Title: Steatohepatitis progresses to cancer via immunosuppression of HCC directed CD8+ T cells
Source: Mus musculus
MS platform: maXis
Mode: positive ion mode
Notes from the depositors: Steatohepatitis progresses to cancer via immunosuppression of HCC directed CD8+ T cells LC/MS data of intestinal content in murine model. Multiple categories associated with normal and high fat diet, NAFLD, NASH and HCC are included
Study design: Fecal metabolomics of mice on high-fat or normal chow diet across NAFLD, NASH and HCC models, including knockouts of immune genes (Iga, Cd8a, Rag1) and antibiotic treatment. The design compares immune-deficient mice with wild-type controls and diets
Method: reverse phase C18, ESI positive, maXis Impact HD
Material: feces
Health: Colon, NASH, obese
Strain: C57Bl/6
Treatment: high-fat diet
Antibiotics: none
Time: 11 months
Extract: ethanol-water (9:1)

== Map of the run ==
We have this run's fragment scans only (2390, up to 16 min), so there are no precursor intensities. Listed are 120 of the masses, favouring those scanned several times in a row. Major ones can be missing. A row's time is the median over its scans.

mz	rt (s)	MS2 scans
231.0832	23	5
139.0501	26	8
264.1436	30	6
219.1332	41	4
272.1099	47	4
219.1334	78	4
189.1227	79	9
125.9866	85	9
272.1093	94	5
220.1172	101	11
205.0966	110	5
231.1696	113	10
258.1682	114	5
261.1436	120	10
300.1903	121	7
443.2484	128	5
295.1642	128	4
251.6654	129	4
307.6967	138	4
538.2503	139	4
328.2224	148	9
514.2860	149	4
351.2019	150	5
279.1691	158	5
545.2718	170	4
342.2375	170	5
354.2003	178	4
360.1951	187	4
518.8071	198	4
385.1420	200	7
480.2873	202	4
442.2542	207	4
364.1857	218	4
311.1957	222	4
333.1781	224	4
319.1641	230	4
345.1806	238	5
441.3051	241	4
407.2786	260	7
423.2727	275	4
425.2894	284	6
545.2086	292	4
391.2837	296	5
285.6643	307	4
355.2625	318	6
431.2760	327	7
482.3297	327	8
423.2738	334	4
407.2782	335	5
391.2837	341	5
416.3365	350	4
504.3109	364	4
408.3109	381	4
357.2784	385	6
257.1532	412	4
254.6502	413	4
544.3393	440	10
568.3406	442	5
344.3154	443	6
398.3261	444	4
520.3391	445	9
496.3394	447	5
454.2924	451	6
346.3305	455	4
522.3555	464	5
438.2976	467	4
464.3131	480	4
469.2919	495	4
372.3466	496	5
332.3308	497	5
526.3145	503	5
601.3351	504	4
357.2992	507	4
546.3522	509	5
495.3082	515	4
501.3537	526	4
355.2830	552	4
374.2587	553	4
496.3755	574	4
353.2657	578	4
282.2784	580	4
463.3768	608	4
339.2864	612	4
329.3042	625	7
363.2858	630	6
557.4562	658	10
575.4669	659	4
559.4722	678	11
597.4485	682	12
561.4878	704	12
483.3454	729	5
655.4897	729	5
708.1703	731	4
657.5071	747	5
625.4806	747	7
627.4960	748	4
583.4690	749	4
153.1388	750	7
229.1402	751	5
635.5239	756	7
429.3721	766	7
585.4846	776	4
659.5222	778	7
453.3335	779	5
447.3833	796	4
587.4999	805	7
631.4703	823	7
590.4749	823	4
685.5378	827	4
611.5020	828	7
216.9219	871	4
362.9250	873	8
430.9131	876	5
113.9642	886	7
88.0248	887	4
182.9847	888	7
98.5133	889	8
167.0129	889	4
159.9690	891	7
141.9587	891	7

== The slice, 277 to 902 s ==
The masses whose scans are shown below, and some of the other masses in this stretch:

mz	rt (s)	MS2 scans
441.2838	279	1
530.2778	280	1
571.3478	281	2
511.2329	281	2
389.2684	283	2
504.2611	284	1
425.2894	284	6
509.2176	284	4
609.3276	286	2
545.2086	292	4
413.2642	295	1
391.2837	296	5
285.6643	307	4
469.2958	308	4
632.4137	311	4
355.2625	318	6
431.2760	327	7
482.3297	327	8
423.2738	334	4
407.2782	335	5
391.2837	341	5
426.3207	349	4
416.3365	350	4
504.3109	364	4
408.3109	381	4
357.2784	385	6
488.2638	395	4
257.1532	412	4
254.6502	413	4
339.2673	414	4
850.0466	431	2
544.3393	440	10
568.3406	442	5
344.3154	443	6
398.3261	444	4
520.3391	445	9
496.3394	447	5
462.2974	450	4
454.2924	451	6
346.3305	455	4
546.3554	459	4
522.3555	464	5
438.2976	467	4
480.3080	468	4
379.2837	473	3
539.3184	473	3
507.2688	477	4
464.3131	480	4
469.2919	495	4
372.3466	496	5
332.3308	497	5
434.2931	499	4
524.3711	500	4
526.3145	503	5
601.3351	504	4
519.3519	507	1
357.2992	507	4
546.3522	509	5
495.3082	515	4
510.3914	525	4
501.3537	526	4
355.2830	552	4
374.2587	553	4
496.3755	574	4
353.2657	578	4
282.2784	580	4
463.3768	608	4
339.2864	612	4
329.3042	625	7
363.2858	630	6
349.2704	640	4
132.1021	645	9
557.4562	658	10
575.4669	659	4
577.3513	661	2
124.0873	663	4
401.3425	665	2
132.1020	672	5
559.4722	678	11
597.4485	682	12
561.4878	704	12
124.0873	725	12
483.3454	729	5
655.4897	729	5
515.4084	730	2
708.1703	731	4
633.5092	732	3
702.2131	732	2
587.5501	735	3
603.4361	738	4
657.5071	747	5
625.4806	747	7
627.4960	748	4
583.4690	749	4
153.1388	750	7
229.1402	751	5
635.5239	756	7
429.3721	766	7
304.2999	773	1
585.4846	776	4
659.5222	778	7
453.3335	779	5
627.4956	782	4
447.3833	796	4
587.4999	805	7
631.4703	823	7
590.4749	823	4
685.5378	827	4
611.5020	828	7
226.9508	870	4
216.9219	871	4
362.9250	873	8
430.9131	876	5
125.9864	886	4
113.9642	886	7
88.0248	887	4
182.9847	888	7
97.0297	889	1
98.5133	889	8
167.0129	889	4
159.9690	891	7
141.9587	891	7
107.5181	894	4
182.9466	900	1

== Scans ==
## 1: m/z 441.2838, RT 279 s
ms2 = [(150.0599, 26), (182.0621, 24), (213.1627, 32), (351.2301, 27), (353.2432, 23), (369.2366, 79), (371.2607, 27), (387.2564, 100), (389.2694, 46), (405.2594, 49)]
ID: Ion formula probably C24H41O7+. Much of the strong signal is not assigned to this ion.

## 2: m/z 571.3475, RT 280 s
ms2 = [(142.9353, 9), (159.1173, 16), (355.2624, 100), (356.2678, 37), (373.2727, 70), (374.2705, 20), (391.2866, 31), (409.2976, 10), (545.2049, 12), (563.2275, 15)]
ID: Ion formula C30H51O10+; adduct and structure open. A better scan would help confirm this.

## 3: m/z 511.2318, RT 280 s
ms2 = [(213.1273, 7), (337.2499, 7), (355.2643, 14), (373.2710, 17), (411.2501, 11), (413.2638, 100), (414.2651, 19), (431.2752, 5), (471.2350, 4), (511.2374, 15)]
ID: Likely formula C24H40O8S ([M+Na]+, ion C24H40NaO8S+). Estimated probability 0.96. Likely class: Steroids and steroid derivatives.
Possible structures for C24H40O8S [M+Na]+ (probability): CC(CCC(=O)O)C1CCC2C3C(O)C(O)C4CC(OS(=O)(=O)O)CCC4(C)C3CCC12C 0.07; CC(CCC(=O)O)C1CCC2C3C(OS(=O)(=O)O)C(O)C4CC(O)CCC4(C)C3CCC12C 0.06; Cholic acid 3-sulfate, CC(CCC(=O)O)C1CCC2C3C(O)CC4CC(OS(=O)(=O)O)CCC4(C)C3CC(O)C12C 0.06; none of these 0.81
Annotated peaks: 337.2499 C22H34NaO+; 373.2710 C22H38NaO3+; 413.2638 C24H38NaO4+ (H2O4S lost); 431.2752 C24H40NaO5+ (SO3 lost); 511.2374 C24H40NaO8S+ precursor

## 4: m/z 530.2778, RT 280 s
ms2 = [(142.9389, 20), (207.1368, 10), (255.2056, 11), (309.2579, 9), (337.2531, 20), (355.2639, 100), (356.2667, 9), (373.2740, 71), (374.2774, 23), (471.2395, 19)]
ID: Ion formula probably C26H44NO8S+. Estimated probability 0.71.
Annotated peaks: 207.1368 C13H19O2+; 309.2579 C23H33+; 337.2531 C24H33O+; 373.2740 C24H37O3+; 471.2395 C24H39O7S+ (C2H5NO lost)

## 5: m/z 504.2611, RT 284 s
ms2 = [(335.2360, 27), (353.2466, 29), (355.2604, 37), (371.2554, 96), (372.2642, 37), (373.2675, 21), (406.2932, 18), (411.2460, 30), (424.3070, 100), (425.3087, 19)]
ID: Ion formula probably C24H42NO8S+. A better scan would help confirm this.

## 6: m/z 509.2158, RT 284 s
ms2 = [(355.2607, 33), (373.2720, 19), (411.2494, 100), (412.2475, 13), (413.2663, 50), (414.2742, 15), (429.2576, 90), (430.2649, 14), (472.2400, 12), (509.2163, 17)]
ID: Likely formula C24H38O8S ([M+Na]+, ion C24H38NaO8S+). A better scan would help confirm this. Estimated probability 0.78.
Possible structures for C24H38O8S [M+Na]+ (probability): CC(CCC(=O)O)C1CCC2C3C(O)CC4CC(OS(=O)(=O)O)CCC4(C)C3CC(=O)C12C (in silico) 0.04; CC(CCC(=O)O)C1CCC2C3C(=O)CC4CC(OS(=O)(=O)O)CCC4(C)C3CC(O)C12C (in silico) 0.03; CC(CCC(=O)O)C1CCC2C3C(OS(=O)(=O)O)CC4CC(=O)CCC4(C)C3CC(O)C12C 0.03; none of these 0.90
Annotated peaks: 355.2607 C22H36NaO2+; 373.2720 C22H38NaO3+; 411.2494 C24H36NaO4+ (H2O4S lost); 412.2475 C22H36O7+•; 413.2663 C24H38NaO4+ (O4S lost); 509.2163 C24H38NaO8S+ precursor

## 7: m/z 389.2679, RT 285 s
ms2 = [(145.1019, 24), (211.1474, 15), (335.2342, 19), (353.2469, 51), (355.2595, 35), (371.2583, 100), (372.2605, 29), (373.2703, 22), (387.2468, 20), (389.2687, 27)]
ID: Likely formula C24H36O4 ([M+H]+, ion C24H37O4+). A better scan would help confirm this. Estimated probability 0.78.
Possible structures for C24H36O4 [M+H]+ (probability): 3,12-Diketocholanic acid, CC(CCC(=O)O)C1CCC2C3CCC4CC(=O)CCC4(C)C3CC(=O)C12C 0.09; 3beta-Hydroxy-11-oxo-5beta-chol-8-en-24-oic Acid, CC(CCC(=O)O)C1CCC2C3=C(C(=O)CC21C)C1(C)CCC(O)CC1CC3 0.08; 3alpha-Hydroxy-15-oxo-5beta-chol-8-en-24-oic Acid, CC(CCC(=O)O)C1CC(=O)C2C3=C(CCC21C)C1(C)CCC(O)CC1CC3 0.06; 3beta-Hydroxy-7-oxochol-5-en-24-oic Acid, CC(CCC(=O)O)C1CCC2C3C(=O)C=C4CC(O)CCC4(C)C3CCC12C 0.05; none of these 0.72
Annotated peaks: 145.1019 C11H13+; 211.1474 C16H19+; 353.2469 C24H33O2+ (2 H2O lost); 371.2583 C24H35O3+ (H2O lost); 389.2687 C24H37O4+ precursor

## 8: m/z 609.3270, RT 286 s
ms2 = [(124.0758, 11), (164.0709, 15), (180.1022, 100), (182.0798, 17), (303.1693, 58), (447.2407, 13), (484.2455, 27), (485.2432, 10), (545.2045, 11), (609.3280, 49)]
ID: Likely formula C33H44N4O7 ([M+H]+, ion C33H45N4O7+). Estimated probability 0.88. Likely class: Tetrapyrroles and derivatives.
Annotated peaks: 124.0758 C7H10NO+; 164.0709 C9H10NO2+; 180.1022 C10H14NO2+; 303.1693 C17H23N2O3+; 485.2432 C30H33N2O4+; 609.3280 C33H45N4O7+ precursor

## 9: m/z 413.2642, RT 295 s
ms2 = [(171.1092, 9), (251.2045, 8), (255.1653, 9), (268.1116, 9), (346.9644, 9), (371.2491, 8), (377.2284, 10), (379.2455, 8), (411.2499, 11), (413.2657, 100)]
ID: Ion formula probably C24H38NaO4+. A better scan would help confirm this.

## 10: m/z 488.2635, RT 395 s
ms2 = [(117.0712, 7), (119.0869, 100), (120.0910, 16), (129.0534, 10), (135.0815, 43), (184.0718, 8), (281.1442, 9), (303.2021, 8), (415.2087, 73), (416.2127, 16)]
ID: Fragments with one fitting formula: 135.0815 C9H11O+.

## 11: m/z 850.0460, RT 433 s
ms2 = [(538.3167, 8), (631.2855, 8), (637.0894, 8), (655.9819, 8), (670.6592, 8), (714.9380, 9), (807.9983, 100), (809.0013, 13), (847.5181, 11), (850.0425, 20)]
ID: Precursor loses C3H6 to 807.9983.

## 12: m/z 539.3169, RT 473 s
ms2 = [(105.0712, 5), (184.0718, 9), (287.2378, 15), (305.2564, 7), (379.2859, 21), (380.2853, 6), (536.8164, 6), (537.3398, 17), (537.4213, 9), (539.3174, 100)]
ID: Unknown.

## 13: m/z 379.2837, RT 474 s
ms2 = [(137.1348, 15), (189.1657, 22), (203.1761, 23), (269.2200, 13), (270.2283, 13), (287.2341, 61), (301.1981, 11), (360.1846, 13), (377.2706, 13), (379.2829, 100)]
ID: Likely formula C23H38O4 ([M+H]+, ion C23H39O4+).

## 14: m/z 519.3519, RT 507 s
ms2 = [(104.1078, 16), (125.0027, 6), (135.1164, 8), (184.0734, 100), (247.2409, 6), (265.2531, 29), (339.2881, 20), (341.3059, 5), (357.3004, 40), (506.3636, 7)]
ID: Precursor loses C6H10O5 to 357.3004, C6H12O6 to 339.2881. Fragments with one fitting formula: 135.1164 C10H15+, 104.1078 C5H14NO+. Possible markers: 104.1078 (choline).

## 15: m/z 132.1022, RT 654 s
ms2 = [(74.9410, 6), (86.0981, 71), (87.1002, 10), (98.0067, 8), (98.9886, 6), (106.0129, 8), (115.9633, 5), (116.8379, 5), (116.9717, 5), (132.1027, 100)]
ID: Ion formula C6H14NO2+; adduct and structure open. A better scan would help confirm this.

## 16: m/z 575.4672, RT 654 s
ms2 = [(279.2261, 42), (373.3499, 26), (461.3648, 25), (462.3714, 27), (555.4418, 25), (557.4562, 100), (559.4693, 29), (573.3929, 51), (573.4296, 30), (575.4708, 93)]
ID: Ion formula probably C36H63O5+.

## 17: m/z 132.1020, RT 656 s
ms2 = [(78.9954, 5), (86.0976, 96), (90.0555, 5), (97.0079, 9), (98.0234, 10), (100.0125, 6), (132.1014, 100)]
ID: Ion formula C6H14NO2+; adduct and structure open. A better scan would help confirm this.

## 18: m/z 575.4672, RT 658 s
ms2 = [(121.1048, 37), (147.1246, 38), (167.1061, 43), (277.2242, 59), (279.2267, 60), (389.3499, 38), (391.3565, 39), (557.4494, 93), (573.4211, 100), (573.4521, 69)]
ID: Ion formula probably C36H63O5+. A better scan would help confirm this. Much of the strong signal is not assigned to this ion.

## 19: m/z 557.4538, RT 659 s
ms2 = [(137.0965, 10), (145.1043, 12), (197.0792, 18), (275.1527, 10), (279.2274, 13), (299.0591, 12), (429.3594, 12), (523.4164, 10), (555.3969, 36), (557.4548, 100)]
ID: Ion formula probably C36H61O4+. A better scan would help confirm this.

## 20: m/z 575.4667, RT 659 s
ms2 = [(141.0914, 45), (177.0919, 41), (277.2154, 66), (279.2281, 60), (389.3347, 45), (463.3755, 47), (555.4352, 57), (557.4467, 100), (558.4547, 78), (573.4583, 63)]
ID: Fragments with one fitting formula: 141.0914 C8H13O2+.

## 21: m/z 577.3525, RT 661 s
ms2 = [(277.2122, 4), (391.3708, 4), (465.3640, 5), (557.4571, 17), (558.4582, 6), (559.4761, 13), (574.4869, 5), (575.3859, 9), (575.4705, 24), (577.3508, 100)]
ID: Ion formula probably C34H50NaO6+. Another ion of the same compound would help confirm this.

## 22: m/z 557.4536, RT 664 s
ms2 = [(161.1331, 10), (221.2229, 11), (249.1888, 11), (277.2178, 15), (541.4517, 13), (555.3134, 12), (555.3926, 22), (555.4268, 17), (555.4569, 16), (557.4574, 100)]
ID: Ion formula probably C36H61O4+. A better scan would help confirm this.

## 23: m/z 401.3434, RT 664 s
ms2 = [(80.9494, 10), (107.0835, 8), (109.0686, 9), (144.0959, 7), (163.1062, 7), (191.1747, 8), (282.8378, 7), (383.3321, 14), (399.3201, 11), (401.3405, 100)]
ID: Ion formula probably C27H45O2+. A better scan would help confirm this.

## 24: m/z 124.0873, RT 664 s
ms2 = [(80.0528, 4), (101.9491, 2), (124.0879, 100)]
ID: Ion formula probably C6H10N3+. A better scan would help confirm this.

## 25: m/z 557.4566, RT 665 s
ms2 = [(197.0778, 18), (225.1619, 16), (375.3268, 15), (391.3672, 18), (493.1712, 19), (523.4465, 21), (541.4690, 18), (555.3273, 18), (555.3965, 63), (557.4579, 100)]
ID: Ion formula probably C36H61O4+. A better scan would help confirm this. Much of the strong signal is not assigned to this ion.

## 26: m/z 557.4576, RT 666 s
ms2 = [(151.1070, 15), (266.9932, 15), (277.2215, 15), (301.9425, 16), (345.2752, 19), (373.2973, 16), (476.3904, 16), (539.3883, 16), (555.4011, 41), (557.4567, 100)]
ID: Ion formula probably C36H61O4+. A better scan would help confirm this. Much of the strong signal is not assigned to this ion.

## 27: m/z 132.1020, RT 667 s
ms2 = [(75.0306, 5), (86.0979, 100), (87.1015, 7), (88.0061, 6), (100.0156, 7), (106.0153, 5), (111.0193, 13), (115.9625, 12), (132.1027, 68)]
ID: Ion formula C6H14NO2+; adduct and structure open. A better scan would help confirm this.

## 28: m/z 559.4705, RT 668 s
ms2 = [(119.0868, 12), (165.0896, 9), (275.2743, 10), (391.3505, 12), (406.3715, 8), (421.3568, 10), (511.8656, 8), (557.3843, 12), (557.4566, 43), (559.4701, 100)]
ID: Ion formula probably C36H63O4+.

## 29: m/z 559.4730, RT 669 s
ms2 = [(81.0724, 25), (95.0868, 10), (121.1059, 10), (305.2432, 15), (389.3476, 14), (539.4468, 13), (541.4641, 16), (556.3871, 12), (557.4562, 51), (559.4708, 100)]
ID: Ion formula probably C36H63O4+. A better scan would help confirm this.

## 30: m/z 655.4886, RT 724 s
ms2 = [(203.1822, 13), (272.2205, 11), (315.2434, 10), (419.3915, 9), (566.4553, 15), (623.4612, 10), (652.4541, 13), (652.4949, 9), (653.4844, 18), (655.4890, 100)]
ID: Ion formula probably C39H68NaO6+. Another ion of the same compound would help confirm this.

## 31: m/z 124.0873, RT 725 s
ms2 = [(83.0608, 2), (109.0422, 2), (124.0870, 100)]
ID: Ion formula probably C6H10N3+. A better scan would help confirm this.

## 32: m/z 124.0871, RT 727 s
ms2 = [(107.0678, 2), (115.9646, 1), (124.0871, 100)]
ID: Ion formula C6H10N3+; adduct and structure open. A better scan would help confirm this.

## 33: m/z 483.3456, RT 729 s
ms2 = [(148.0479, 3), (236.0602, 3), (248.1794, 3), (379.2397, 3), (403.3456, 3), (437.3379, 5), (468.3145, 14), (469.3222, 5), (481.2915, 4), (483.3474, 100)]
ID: Ion formula probably C31H47O4+. A better scan would help confirm this.

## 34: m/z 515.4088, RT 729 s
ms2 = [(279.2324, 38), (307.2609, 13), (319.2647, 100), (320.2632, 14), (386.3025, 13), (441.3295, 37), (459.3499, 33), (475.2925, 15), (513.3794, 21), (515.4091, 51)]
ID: Ion formula probably C33H55O4+. Estimated probability 0.59.
Annotated peaks: 279.2324 C18H31O2+; 307.2609 C20H35O2+; 319.2647 C21H35O2+; 459.3499 C29H47O4+ (C4H8 lost); 515.4091 C33H55O4+ precursor

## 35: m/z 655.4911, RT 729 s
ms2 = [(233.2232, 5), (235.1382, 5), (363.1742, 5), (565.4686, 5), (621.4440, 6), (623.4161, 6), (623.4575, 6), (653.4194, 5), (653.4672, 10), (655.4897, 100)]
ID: Ion formula probably C39H68NaO6+. Another ion of the same compound would help confirm this.

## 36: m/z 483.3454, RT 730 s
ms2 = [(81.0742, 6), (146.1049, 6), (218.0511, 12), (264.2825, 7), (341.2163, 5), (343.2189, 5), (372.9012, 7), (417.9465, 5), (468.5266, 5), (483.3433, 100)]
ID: Ion formula probably C31H47O4+. A better scan would help confirm this.

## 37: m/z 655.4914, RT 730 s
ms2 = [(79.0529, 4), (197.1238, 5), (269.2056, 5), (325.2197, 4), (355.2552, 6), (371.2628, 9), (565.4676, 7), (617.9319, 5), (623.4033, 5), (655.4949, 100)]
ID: Ion formula probably C39H68NaO6+. Another ion of the same compound would help confirm this.

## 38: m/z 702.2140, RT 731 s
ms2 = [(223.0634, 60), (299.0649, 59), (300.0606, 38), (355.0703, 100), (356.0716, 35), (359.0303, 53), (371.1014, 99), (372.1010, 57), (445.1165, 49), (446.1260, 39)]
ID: Reads as siloxane background ion. Estimated probability 0.95.

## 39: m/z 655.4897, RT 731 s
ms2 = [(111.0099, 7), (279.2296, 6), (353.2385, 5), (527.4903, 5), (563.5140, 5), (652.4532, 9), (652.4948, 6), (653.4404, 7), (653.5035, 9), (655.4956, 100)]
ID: Ion formula probably C39H68NaO6+. Another ion of the same compound would help confirm this.

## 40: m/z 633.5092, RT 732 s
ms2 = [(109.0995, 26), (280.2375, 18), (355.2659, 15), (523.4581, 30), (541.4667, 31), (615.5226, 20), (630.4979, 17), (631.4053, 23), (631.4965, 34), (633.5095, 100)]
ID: Ion formula probably C39H69O6+. A better scan would help confirm this.

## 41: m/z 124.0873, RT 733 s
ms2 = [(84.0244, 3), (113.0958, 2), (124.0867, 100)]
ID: Ion formula probably C6H10N3+. A better scan would help confirm this.

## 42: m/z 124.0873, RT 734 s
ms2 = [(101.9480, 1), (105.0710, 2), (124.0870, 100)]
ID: Ion formula probably C6H10N3+. A better scan would help confirm this.

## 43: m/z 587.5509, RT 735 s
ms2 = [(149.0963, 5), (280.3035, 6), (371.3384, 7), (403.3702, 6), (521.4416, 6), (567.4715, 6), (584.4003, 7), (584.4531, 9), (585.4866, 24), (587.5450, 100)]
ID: No confident match or formula.

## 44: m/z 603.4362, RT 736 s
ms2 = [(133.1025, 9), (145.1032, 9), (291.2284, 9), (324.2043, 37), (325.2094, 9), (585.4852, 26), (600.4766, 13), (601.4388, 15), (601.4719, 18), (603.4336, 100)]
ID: Ion formula probably C33H64O7P+. Another ion of the same compound would help confirm this.

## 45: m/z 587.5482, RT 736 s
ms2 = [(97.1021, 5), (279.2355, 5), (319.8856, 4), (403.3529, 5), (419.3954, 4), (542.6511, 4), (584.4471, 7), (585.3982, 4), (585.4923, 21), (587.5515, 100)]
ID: Fragments with one fitting formula: 97.1021 C7H13+.

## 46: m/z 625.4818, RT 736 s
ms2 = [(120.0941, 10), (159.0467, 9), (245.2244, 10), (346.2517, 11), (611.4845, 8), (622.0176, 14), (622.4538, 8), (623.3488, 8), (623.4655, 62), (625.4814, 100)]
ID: Ion formula probably C38H66NaO5+. Another ion of the same compound would help confirm this.

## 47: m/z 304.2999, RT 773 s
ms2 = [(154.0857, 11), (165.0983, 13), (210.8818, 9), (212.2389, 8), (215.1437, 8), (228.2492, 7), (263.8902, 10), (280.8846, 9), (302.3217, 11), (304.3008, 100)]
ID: Ion formula probably C21H38N+.

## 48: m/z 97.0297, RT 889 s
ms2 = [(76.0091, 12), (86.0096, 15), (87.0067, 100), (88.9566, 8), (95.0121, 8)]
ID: No confident match or formula.

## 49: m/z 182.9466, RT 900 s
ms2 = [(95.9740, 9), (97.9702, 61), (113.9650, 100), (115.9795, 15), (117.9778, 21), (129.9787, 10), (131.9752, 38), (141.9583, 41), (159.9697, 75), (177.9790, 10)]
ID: Reads as inorganic or metal-containing ion. Estimated probability 0.80.

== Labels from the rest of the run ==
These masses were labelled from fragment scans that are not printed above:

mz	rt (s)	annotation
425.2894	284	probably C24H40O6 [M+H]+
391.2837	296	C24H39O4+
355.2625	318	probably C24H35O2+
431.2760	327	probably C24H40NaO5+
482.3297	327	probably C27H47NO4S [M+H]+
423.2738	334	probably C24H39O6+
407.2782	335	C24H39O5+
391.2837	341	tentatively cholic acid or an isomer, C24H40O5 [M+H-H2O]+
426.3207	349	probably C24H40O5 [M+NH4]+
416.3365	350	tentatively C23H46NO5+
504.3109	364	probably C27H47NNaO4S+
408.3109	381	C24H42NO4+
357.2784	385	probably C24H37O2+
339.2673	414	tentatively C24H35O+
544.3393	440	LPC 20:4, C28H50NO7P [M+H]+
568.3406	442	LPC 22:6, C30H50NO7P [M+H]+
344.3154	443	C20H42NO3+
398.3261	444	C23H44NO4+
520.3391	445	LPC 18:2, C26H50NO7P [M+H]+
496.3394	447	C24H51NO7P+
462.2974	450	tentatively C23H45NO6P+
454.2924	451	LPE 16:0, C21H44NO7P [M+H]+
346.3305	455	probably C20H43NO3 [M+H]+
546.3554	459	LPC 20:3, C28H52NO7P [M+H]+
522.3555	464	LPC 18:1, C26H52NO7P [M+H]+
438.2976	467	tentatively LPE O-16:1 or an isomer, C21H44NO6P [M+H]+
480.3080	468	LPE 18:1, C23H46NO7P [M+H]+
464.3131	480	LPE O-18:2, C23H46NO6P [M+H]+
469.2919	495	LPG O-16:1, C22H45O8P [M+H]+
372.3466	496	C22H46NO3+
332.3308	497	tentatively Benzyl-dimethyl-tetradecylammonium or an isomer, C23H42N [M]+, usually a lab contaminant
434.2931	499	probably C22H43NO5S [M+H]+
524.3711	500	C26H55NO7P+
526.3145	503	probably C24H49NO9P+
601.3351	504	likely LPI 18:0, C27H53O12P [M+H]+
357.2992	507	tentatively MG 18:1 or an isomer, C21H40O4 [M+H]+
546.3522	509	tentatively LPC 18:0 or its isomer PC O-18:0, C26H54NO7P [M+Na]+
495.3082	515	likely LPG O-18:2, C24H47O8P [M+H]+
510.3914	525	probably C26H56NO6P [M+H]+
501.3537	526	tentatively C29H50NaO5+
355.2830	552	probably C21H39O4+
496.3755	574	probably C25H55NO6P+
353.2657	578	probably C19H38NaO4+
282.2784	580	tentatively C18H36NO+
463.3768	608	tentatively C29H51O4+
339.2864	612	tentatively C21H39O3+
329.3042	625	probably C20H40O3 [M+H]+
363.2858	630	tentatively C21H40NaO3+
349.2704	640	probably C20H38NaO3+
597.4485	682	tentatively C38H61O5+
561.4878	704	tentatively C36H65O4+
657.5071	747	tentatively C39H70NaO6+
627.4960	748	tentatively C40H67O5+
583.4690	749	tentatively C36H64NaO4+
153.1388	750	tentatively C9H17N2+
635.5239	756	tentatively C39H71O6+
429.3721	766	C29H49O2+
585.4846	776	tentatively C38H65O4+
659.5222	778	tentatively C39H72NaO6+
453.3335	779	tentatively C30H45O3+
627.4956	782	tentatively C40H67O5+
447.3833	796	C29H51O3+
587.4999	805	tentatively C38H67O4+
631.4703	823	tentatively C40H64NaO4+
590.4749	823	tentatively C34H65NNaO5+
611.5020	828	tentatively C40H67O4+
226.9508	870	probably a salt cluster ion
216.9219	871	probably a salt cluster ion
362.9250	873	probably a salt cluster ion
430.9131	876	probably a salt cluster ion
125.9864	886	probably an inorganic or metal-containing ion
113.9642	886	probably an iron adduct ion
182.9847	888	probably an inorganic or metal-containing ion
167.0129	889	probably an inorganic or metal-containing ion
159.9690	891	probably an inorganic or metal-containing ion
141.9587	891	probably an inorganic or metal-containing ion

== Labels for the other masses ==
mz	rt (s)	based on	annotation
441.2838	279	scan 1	tentatively C24H41O7+ (the spectrum may be mixed)
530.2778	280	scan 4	tentatively C26H44NO8S+
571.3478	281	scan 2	probably C30H51O10+
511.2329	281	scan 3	probably C24H40O8S [M+Na]+
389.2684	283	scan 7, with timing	probably [M+H-2H2O]+ of the molecule that gives 425.2894 (C24H40O6)
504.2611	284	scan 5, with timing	probably [M+NH4]+ of the molecule that gives 509.2176 (C24H38O8S)
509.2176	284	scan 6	probably C24H38O8S [M+Na]+
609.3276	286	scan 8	probably C33H44N4O7 [M+H]+
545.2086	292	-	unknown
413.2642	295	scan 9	tentatively C24H38NaO4+
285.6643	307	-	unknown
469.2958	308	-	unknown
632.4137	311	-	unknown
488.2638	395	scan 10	unknown
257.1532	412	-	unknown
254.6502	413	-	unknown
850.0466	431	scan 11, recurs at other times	unknown (perhaps background, or a peak's tail)
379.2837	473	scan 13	probably C23H38O4 [M+H]+
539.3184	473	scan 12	unknown
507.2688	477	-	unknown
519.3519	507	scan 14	unknown
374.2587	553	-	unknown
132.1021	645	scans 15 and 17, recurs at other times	probably C6H14NO2+ (perhaps background, or a peak's tail)
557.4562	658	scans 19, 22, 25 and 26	tentatively C36H61O4+
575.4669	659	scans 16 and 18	tentatively C36H63O5+
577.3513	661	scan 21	tentatively C34H50NaO6+
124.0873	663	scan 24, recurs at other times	tentatively C6H10N3+ (perhaps background, or a peak's tail)
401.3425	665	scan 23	tentatively C27H45O2+
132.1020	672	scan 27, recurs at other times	probably C6H14NO2+ (perhaps background, or a peak's tail)
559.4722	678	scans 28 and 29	tentatively C36H63O4+
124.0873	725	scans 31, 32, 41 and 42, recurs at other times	tentatively C6H10N3+ (perhaps background, or a peak's tail)
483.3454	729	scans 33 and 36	tentatively C31H47O4+
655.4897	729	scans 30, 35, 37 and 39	tentatively C39H68NaO6+
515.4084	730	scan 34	tentatively C33H55O4+
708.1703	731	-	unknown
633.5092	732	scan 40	tentatively C39H69O6+
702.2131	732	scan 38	probably a siloxane background ion
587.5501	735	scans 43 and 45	unknown
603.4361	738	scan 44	tentatively C33H64O7P+
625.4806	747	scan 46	tentatively C38H66NaO5+
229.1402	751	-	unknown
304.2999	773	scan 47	tentatively C21H38N+
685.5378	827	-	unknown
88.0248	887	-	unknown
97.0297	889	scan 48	unknown
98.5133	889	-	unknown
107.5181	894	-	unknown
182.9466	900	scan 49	probably an inorganic or metal-containing ion

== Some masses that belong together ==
- At 284 s, 2 masses probably come from one molecule, C24H40O6: 425.2894 [M+H]+ and 389.2684 [M+H-2H2O]+.
- At 284 s, 2 masses probably come from one molecule, C24H38O8S: 509.2176 [M+Na]+ and 504.2611 [M+NH4]+.